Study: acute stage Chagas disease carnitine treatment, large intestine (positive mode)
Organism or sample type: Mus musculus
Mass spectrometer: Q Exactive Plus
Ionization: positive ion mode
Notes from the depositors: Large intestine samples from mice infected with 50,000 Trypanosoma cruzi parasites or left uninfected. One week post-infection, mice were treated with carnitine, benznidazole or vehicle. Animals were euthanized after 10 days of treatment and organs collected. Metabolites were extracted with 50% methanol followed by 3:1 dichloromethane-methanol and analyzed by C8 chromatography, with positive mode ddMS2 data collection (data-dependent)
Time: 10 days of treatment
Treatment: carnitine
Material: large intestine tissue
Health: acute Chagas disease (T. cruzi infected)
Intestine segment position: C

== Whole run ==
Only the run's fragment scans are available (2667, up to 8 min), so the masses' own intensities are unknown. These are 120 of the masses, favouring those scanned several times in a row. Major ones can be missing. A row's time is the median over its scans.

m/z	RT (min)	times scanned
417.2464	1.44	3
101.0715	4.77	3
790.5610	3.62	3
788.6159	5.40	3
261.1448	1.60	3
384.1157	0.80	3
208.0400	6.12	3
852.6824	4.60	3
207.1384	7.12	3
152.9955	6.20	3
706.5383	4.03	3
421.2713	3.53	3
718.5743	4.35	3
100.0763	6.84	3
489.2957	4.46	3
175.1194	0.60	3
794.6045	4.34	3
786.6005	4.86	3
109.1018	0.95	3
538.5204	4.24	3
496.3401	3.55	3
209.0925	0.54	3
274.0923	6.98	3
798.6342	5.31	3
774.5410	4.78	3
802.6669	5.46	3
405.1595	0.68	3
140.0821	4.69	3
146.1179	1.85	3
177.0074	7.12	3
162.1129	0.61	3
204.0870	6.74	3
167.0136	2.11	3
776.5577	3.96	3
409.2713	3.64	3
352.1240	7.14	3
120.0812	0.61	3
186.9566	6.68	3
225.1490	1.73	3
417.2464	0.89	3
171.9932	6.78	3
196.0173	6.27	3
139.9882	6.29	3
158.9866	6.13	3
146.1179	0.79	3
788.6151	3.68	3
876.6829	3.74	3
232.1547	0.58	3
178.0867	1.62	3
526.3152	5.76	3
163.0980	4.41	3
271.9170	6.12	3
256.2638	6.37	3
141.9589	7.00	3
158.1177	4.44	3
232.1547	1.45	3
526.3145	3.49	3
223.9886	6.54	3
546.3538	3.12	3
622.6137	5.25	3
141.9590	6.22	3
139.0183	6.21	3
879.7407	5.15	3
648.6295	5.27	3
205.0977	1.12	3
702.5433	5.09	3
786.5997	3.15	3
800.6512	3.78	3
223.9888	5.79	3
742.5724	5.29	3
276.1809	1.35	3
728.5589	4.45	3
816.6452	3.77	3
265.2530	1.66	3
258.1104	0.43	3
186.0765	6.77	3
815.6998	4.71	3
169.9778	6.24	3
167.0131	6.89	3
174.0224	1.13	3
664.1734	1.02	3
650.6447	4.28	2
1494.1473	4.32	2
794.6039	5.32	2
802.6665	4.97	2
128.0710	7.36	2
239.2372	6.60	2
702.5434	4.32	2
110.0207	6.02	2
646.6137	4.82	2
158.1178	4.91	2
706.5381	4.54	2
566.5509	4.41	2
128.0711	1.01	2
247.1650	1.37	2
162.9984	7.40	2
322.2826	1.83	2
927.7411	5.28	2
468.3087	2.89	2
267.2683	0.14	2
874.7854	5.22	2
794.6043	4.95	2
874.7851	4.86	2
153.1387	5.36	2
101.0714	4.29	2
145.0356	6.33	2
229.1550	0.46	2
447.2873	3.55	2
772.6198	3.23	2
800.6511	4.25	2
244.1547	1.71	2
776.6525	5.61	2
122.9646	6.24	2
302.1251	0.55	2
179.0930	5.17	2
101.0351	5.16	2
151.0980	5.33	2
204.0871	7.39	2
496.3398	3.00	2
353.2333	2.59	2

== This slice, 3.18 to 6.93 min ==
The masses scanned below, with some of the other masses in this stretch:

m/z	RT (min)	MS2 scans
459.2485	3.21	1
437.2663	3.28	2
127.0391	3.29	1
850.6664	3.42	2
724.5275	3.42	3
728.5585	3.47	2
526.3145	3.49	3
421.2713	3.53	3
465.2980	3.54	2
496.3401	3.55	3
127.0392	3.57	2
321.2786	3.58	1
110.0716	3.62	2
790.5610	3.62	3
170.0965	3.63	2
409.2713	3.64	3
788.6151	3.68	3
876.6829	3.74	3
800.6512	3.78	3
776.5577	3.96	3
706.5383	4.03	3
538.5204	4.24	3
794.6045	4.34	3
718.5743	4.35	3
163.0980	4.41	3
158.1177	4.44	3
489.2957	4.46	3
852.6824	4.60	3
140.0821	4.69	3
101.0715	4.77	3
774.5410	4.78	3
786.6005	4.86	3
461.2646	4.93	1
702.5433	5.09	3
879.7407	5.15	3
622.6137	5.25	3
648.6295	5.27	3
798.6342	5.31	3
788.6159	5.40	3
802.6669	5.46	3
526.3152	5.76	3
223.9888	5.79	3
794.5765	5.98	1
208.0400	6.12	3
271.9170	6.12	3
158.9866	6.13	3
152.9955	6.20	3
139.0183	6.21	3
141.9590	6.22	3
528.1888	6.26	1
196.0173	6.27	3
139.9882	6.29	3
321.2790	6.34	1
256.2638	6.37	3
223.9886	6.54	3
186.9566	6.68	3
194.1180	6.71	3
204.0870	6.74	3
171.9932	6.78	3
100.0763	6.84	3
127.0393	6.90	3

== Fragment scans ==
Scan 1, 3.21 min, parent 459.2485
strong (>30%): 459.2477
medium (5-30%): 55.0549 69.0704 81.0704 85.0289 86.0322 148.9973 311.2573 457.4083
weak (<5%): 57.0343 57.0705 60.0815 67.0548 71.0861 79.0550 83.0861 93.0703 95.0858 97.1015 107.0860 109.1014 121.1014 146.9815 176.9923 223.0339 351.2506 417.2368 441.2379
Probably LPA 18:1, C21H41O7P, as [M+Na]+. Another ion of the same compound would help confirm this. Estimated probability 0.80.
Peaks:
  55.0549 = C4H7+
  57.0343 = C3H5O+
  57.0705 = C4H9+
  67.0548 = C5H7+
  69.0704 = C5H9+
  71.0861 = C5H11+
  79.0550 = C6H7+
  81.0704 = C6H9+
  83.0861 = C6H11+
  85.0289 = C4H5O2+
  93.0703 = C7H9+
  95.0858 = C7H11+
  97.1015 = C7H13+
  107.0860 = C8H11+
  109.1014 = C8H13+
  121.1014 = C9H13+
  146.9815 = C2H5NaO4P+
  148.9973 = C2H7NaO4P+
  176.9923 = C3H7NaO5P+
  223.0339 = C5H13NaO6P+
  311.2573 = C17H36NaO3+
  351.2506 = C19H36NaO4+
  417.2368 = C19H39NaO6P+ (C2H2O lost)
  441.2379 = C21H39NaO6P+ (H2O lost)
  459.2477 = C21H41NaO7P+ (precursor)

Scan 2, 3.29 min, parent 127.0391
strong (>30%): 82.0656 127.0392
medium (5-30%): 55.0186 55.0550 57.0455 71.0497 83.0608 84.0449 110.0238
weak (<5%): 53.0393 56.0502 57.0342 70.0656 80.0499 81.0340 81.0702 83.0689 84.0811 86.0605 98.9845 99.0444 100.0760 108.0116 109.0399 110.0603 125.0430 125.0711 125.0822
Best ion formula, uncertain: C6H7O3+.

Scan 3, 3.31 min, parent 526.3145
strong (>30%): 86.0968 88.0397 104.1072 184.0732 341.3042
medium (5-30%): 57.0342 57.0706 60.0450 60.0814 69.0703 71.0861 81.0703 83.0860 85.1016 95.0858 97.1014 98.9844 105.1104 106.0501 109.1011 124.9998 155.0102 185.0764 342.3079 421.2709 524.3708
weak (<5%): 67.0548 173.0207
Tentatively the lipid LPS 18:0 (C24H48NO9P, [M+H]+). Estimated probability 0.68.
Peaks:
  57.0342 = C3H5O+
  57.0706 = C4H9+
  60.0450 = C2H6NO+
  60.0814 = C3H10N+
  67.0548 = C5H7+
  69.0703 = C5H9+
  71.0861 = C5H11+
  81.0703 = C6H9+
  83.0860 = C6H11+
  85.1016 = C6H13+
  86.0968 = C5H12N+
  88.0397 = C3H6NO2+
  95.0858 = C7H11+
  97.1014 = C7H13+
  98.9844 = H4O4P+
  104.1072 = C5H14NO+
  106.0501 = C3H8NO3+
  109.1011 = C8H13+
  124.9998 = C2H6O4P+
  155.0102 = C3H8O5P+
  173.0207 = C3H10O6P+
  184.0732 = C5H15NO4P+
  421.2709 = C21H42O6P+

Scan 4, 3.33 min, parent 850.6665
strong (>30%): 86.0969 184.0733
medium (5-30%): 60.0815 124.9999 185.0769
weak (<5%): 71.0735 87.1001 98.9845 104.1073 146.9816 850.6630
Probably PC O-42:5, C50H92NO7P, as [M+H]+. Estimated probability 0.90.
Peaks:
  60.0815 = C3H10N+
  86.0969 = C5H12N+
  124.9999 = C2H6O4P+
  184.0733 = C5H15NO4P+
  850.6630 = C50H93NO7P+ (precursor)

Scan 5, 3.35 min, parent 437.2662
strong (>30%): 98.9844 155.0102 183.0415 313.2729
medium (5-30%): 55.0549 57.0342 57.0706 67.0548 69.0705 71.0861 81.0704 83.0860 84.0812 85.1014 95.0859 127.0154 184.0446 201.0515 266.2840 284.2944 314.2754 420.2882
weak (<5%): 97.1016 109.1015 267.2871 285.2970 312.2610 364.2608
Comes out with scan 1, and together they fit one molecule, C21H41O7P, as [M+Na]+ there and [M+H]+ here. That would make the ion C21H42O7P+.
Peaks:
  55.0549 = C4H7+
  57.0342 = C3H5O+
  57.0706 = C4H9+
  67.0548 = C5H7+
  69.0705 = C5H9+
  71.0861 = C5H11+
  81.0704 = C6H9+
  83.0860 = C6H11+
  85.1014 = C6H13+
  95.0859 = C7H11+
  98.9844 = H4O4P+
  109.1015 = C8H13+
  127.0154 = C2H8O4P+
  155.0102 = C3H8O5P+
  183.0415 = C5H12O5P+

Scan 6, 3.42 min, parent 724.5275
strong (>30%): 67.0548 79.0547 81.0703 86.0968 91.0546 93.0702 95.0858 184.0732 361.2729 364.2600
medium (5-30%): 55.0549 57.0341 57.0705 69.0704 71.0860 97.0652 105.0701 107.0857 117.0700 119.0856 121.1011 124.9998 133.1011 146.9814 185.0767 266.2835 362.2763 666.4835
Composition C41H75NO7P+; not identified further. Estimated probability 0.99. Likely class: Glycerophospholipids.
Peaks:
  55.0549 = C4H7+
  57.0341 = C3H5O+
  57.0705 = C4H9+
  67.0548 = C5H7+
  69.0704 = C5H9+
  71.0860 = C5H11+
  79.0547 = C6H7+
  81.0703 = C6H9+
  86.0968 = C5H12N+
  91.0546 = C7H7+
  93.0702 = C7H9+
  95.0858 = C7H11+
  97.0652 = C6H9O+
  105.0701 = C8H9+
  107.0857 = C8H11+
  117.0700 = C9H9+
  119.0856 = C9H11+
  121.1011 = C9H13+
  124.9998 = C2H6O4P+
  133.1011 = C10H13+
  184.0732 = C5H15NO4P+
  364.2600 = C22H36O4+•

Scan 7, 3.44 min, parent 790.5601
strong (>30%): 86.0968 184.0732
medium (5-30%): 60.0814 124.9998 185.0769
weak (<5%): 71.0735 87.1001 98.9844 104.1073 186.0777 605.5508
Tentatively the lipid PC 34:2;O2 (C42H80NO10P, [M+H]+). Estimated probability 0.64.
Peaks:
  60.0814 = C3H10N+
  86.0968 = C5H12N+
  124.9998 = C2H6O4P+
  184.0732 = C5H15NO4P+

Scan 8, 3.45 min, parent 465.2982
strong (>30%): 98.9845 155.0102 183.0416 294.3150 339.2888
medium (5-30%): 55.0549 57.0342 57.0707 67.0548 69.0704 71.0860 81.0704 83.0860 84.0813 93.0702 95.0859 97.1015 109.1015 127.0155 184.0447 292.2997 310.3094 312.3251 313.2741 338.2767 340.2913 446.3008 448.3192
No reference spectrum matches. No confident formula. By mass alone: 109.1015 C8H13+, 97.1015 C7H13+, 95.0859 C7H11+, 93.0702 C7H9+, 84.0813 C5H10N+, 83.0860 C6H11+, 81.0704 C6H9+, 71.0860 C5H11+, 69.0704 C5H9+, 67.0548 C5H7+, 57.0707 C4H9+, 57.0342 C3H5O+, 55.0549 C4H7+. Often a marker: 84.0813 (lysine or pipecolate immonium); isomers are possible.

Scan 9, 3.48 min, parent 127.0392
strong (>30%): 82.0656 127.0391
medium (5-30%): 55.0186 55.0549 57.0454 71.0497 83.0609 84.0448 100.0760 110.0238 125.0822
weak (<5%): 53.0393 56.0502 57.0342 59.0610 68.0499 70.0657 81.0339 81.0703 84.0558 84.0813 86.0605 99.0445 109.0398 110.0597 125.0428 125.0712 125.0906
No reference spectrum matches. No confident formula. By mass alone: 99.0445 C5H7O2+, 81.0339 C5H5O+, 71.0497 C4H7O+, 57.0454 C2H5N2+, 57.0342 C3H5O+, 55.0549 C4H7+, 55.0186 C3H3O+, 53.0393 C4H5+.

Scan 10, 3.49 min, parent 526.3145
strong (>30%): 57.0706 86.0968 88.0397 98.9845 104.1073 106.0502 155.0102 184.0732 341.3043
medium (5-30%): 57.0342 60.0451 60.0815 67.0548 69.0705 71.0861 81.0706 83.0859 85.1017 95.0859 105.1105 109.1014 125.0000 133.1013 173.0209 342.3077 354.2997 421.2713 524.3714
Tentatively the lipid LPS 18:0 (C24H48NO9P, [M+H]+). Estimated probability 0.67.
Peaks:
  57.0342 = C3H5O+
  57.0706 = C4H9+
  60.0451 = C2H6NO+
  60.0815 = C3H10N+
  67.0548 = C5H7+
  69.0705 = C5H9+
  71.0861 = C5H11+
  81.0706 = C6H9+
  83.0859 = C6H11+
  85.1017 = C6H13+
  86.0968 = C5H12N+
  88.0397 = C3H6NO2+
  95.0859 = C7H11+
  98.9845 = H4O4P+
  104.1073 = C5H14NO+
  106.0502 = C3H8NO3+
  109.1014 = C8H13+
  125.0000 = C2H6O4P+
  133.1013 = C10H13+
  155.0102 = C3H8O5P+
  173.0209 = C3H10O6P+
  184.0732 = C5H15NO4P+
  341.3043 = C21H41O3+
  354.2997 = C21H40NO3+
  421.2713 = C21H42O6P+

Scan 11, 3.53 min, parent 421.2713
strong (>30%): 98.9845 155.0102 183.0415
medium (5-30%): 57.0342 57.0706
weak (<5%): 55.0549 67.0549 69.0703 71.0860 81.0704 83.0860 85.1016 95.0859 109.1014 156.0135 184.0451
Best ion formula, uncertain: C21H42O6P+. Estimated probability 0.58.
Peaks:
  57.0342 = C3H5O+
  57.0706 = C4H9+
  98.9845 = H4O4P+
  155.0102 = C3H8O5P+
  183.0415 = C5H12O5P+

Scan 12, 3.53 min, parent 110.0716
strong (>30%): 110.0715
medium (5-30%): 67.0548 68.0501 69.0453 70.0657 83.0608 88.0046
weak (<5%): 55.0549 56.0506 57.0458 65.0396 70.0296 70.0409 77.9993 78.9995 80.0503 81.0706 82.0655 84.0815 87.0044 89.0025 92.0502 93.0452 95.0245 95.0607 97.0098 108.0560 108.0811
Composition C5H8N3+; not identified further.

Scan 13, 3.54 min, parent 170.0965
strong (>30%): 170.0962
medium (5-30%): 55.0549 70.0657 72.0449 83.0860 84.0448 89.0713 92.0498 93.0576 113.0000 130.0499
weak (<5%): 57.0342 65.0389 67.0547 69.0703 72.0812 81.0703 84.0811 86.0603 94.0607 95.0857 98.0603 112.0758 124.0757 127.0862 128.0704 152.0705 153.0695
Composition C12H12N+; not identified further.

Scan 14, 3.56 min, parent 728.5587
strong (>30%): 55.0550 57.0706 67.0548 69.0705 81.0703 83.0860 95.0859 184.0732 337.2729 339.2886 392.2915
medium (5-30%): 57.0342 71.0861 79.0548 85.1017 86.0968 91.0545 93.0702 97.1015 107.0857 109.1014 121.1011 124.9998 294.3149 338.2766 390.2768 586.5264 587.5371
Composition C41H79NO7P+; not identified further. Estimated probability 1.00. Likely class: Glycerophospholipids.
Peaks:
  55.0550 = C4H7+
  57.0342 = C3H5O+
  57.0706 = C4H9+
  67.0548 = C5H7+
  69.0705 = C5H9+
  71.0861 = C5H11+
  79.0548 = C6H7+
  81.0703 = C6H9+
  83.0860 = C6H11+
  85.1017 = C6H13+
  86.0968 = C5H12N+
  91.0545 = C7H7+
  93.0702 = C7H9+
  95.0859 = C7H11+
  97.1015 = C7H13+
  107.0857 = C8H11+
  109.1014 = C8H13+
  121.1011 = C9H13+
  124.9998 = C2H6O4P+
  184.0732 = C5H15NO4P+
  294.3149 = C20H40N+
  390.2768 = C20H41NO4P+
  392.2915 = C24H40O4+•

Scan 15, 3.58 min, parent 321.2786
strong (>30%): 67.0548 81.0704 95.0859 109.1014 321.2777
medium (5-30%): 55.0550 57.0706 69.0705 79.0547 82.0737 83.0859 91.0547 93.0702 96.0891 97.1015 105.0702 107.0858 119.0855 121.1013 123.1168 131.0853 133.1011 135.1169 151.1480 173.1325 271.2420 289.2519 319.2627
Composition C21H37O2+; not identified further. Estimated probability 1.00.
Peaks:
  55.0550 = C4H7+
  57.0706 = C4H9+
  67.0548 = C5H7+
  69.0705 = C5H9+
  79.0547 = C6H7+
  81.0704 = C6H9+
  83.0859 = C6H11+
  91.0547 = C7H7+
  93.0702 = C7H9+
  95.0859 = C7H11+
  97.1015 = C7H13+
  105.0702 = C8H9+
  107.0858 = C8H11+
  109.1014 = C8H13+
  119.0855 = C9H11+
  121.1013 = C9H13+
  123.1168 = C9H15+
  131.0853 = C10H11+
  133.1011 = C10H13+
  135.1169 = C10H15+
  151.1480 = C11H19+
  173.1325 = C13H17+
  271.2420 = C20H31+
  321.2777 = C21H37O2+ (precursor)

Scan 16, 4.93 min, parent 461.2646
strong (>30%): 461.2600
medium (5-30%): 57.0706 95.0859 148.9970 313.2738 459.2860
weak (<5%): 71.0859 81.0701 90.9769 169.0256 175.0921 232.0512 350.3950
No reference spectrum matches. No confident formula. By mass alone: 95.0859 C7H11+, 81.0701 C6H9+, 71.0859 C5H11+, 57.0706 C4H9+.

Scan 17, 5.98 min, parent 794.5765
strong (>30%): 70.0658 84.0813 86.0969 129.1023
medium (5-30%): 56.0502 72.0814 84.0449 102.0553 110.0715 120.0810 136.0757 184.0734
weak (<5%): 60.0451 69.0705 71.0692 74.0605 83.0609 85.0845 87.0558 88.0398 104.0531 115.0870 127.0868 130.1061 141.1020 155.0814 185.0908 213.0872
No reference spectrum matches. No confident formula. By mass alone: 120.0810 C8H10N+, 110.0715 C5H8N3+, 102.0553 C4H8NO2+, 86.0969 C5H12N+, 84.0813 C5H10N+, 84.0449 C4H6NO+, 72.0814 C4H10N+, 70.0658 C4H8N+, 56.0502 C3H6N+. Often a marker: 110.0715 (histidine immonium), 84.0813 (lysine or pipecolate immonium), 84.0449 (glutamate or glutamine fragment); isomers are possible.

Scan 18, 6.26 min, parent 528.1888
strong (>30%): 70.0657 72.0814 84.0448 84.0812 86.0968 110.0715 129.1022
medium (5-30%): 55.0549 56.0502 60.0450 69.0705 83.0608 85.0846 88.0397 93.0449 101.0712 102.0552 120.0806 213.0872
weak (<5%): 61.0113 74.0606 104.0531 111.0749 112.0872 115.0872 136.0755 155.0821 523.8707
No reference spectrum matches. No confident formula. By mass alone: 120.0806 C8H10N+, 110.0715 C5H8N3+, 102.0552 C4H8NO2+, 101.0712 C4H9N2O+, 93.0449 C5H5N2+, 88.0397 C3H6NO2+, 86.0968 C5H12N+, 84.0812 C5H10N+, 84.0448 C4H6NO+, 83.0608 C4H7N2+, 72.0814 C4H10N+, 70.0657 C4H8N+, 69.0705 C5H9+, 60.0450 C2H6NO+, 56.0502 C3H6N+, 55.0549 C4H7+. Often a marker: 110.0715 (histidine immonium), 86.0968 (leucine or isoleucine immonium), 84.0812 (lysine or pipecolate immonium); isomers are possible.

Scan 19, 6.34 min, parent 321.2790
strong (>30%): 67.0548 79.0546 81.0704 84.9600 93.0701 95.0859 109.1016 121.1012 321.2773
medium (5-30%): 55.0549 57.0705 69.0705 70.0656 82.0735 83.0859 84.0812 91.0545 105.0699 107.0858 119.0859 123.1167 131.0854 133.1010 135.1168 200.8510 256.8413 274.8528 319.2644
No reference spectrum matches. No confident formula. By mass alone: 135.1168 C10H15+, 133.1010 C10H13+, 123.1167 C9H15+, 121.1012 C9H13+, 119.0859 C9H11+, 109.1016 C8H13+, 107.0858 C8H11+, 105.0699 C8H9+, 95.0859 C7H11+, 93.0701 C7H9+, 91.0545 C7H7+, 84.0812 C5H10N+, 83.0859 C6H11+, 81.0704 C6H9+, 79.0546 C6H7+, 70.0656 C4H8N+, 69.0705 C5H9+, 67.0548 C5H7+, 57.0705 C4H9+, 55.0549 C4H7+. Often a marker: 91.0545 (benzyl or tropylium), 84.0812 (lysine or pipecolate immonium), 70.0656 (proline immonium); isomers are possible.

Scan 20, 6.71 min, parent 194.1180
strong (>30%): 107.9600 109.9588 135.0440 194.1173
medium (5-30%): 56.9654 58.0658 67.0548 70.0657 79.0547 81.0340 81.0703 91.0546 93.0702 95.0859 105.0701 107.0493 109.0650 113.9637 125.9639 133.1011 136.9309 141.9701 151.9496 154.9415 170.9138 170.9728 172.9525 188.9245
C11H16NO2+; most likely C11H15NO2 as [M+H]+. No structure assigned. Estimated probability 0.78.
Peaks:
  58.0658 = C3H8N+
  67.0548 = C5H7+
  70.0657 = C4H8N+
  79.0547 = C6H7+
  81.0340 = C5H5O+
  81.0703 = C6H9+
  91.0546 = C7H7+
  93.0702 = C7H9+
  95.0859 = C7H11+ (C4H5NO2 lost)
  105.0701 = C8H9+ (C3H7NO2 lost)
  107.0493 = C7H7O+ (C4H9NO lost)
  109.0650 = C7H9O+ (C4H7NO lost)
  133.1011 = C10H13+ (CH3NO2 lost)
  135.0440 = C8H7O2+ (C3H9N lost)
  194.1173 = C11H16NO2+ (precursor)
Candidates for C11H15NO2 [M+H]+, with the chance of each:
  CNC(C)Cc1cccc(C(=O)O)c1 (in silico), p=0.05
  1,3-Benzodioxolylbutanamine, CCC(N)Cc1ccc2c(c1)OCO2, p=0.04
  5,5-dimethyl-4-(3-methylfuran-2-yl)pyrrolidin-2-one, Cc1ccoc1C1CC(=O)NC1(C)C, p=0.03
  something else, p=0.88

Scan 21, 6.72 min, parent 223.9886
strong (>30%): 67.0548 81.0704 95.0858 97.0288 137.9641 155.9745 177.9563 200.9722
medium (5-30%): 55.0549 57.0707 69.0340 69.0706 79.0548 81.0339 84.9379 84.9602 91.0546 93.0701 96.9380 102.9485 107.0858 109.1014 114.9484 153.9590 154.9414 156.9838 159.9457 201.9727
Likely inorganic or metal-containing ion. This scan alone may not settle the call. Estimated probability 0.78.

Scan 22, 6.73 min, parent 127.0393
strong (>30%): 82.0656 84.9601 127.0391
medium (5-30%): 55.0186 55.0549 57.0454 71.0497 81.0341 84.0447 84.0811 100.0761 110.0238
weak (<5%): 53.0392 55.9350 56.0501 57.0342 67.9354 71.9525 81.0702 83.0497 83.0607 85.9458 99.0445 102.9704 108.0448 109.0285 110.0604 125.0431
Composition C6H7O3+; not identified further. Another ion of the same compound would help confirm this. Much of the strong signal is not assigned to this ion.

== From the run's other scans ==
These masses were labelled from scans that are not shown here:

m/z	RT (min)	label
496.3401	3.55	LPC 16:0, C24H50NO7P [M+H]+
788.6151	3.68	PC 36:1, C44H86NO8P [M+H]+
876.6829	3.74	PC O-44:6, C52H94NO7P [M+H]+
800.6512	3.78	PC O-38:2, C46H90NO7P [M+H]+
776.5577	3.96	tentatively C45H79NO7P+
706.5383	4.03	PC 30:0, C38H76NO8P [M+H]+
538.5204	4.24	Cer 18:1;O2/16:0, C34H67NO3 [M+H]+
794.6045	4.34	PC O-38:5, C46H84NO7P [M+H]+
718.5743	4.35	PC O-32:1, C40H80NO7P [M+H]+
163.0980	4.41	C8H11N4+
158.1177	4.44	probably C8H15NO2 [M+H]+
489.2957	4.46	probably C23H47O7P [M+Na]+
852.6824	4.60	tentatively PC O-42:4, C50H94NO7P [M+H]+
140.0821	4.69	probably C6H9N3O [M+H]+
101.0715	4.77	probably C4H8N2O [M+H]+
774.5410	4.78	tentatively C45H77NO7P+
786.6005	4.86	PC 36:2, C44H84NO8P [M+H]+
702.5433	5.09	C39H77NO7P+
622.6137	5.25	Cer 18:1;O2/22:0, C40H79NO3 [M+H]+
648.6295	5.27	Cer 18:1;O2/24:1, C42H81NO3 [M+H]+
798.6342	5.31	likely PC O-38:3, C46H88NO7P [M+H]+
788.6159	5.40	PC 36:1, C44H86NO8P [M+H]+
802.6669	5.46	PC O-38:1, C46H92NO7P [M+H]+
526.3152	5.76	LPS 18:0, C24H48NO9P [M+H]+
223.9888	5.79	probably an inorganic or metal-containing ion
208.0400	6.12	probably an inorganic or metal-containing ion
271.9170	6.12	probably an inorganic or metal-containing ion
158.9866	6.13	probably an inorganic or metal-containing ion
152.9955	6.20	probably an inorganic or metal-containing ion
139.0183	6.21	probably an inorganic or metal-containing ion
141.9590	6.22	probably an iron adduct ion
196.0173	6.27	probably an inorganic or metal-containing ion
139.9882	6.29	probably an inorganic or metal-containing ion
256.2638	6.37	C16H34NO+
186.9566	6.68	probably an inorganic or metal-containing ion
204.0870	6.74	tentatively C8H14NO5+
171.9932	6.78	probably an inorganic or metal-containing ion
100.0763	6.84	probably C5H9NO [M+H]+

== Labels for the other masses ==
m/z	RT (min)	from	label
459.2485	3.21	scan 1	likely LPA 18:1, C21H41O7P [M+Na]+
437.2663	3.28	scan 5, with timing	probably [M+H]+ of the molecule that gives 459.2485 (likely LPA 18:1)
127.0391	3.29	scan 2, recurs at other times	tentatively C6H7O3+ (perhaps background, or a peak's tail)
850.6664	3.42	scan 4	likely PC O-42:5, C50H92NO7P [M+H]+
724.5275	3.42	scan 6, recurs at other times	C41H75NO7P+ (perhaps background, or a peak's tail)
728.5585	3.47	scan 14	C41H79NO7P+
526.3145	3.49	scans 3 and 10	tentatively LPS 18:0, C24H48NO9P [M+H]+
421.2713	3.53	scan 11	tentatively C21H42O6P+
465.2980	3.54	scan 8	unknown
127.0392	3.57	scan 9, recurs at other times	unknown (perhaps background, or a peak's tail)
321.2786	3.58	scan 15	C21H37O2+
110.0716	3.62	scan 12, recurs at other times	probably C5H8N3+ (perhaps background, or a peak's tail)
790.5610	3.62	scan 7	tentatively PC 34:2;O2, C42H80NO10P [M+H]+
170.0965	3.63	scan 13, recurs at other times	probably C12H12N+ (perhaps background, or a peak's tail)
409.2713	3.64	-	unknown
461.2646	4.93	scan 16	unknown
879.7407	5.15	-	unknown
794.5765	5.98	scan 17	unknown
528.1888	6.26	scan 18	unknown
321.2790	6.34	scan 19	unknown
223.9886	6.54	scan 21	probably an inorganic or metal-containing ion
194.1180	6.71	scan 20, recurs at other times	probably C11H15NO2 [M+H]+ (perhaps background, or a peak's tail)
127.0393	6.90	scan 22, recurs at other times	probably C6H7O3+ (the spectrum may be mixed) (perhaps background, or a peak's tail)

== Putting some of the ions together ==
- At 3.21 min, 2 masses probably come from one molecule, likely LPA 18:1 (C21H41O7P): 459.2485 [M+Na]+ and 437.2663 [M+H]+.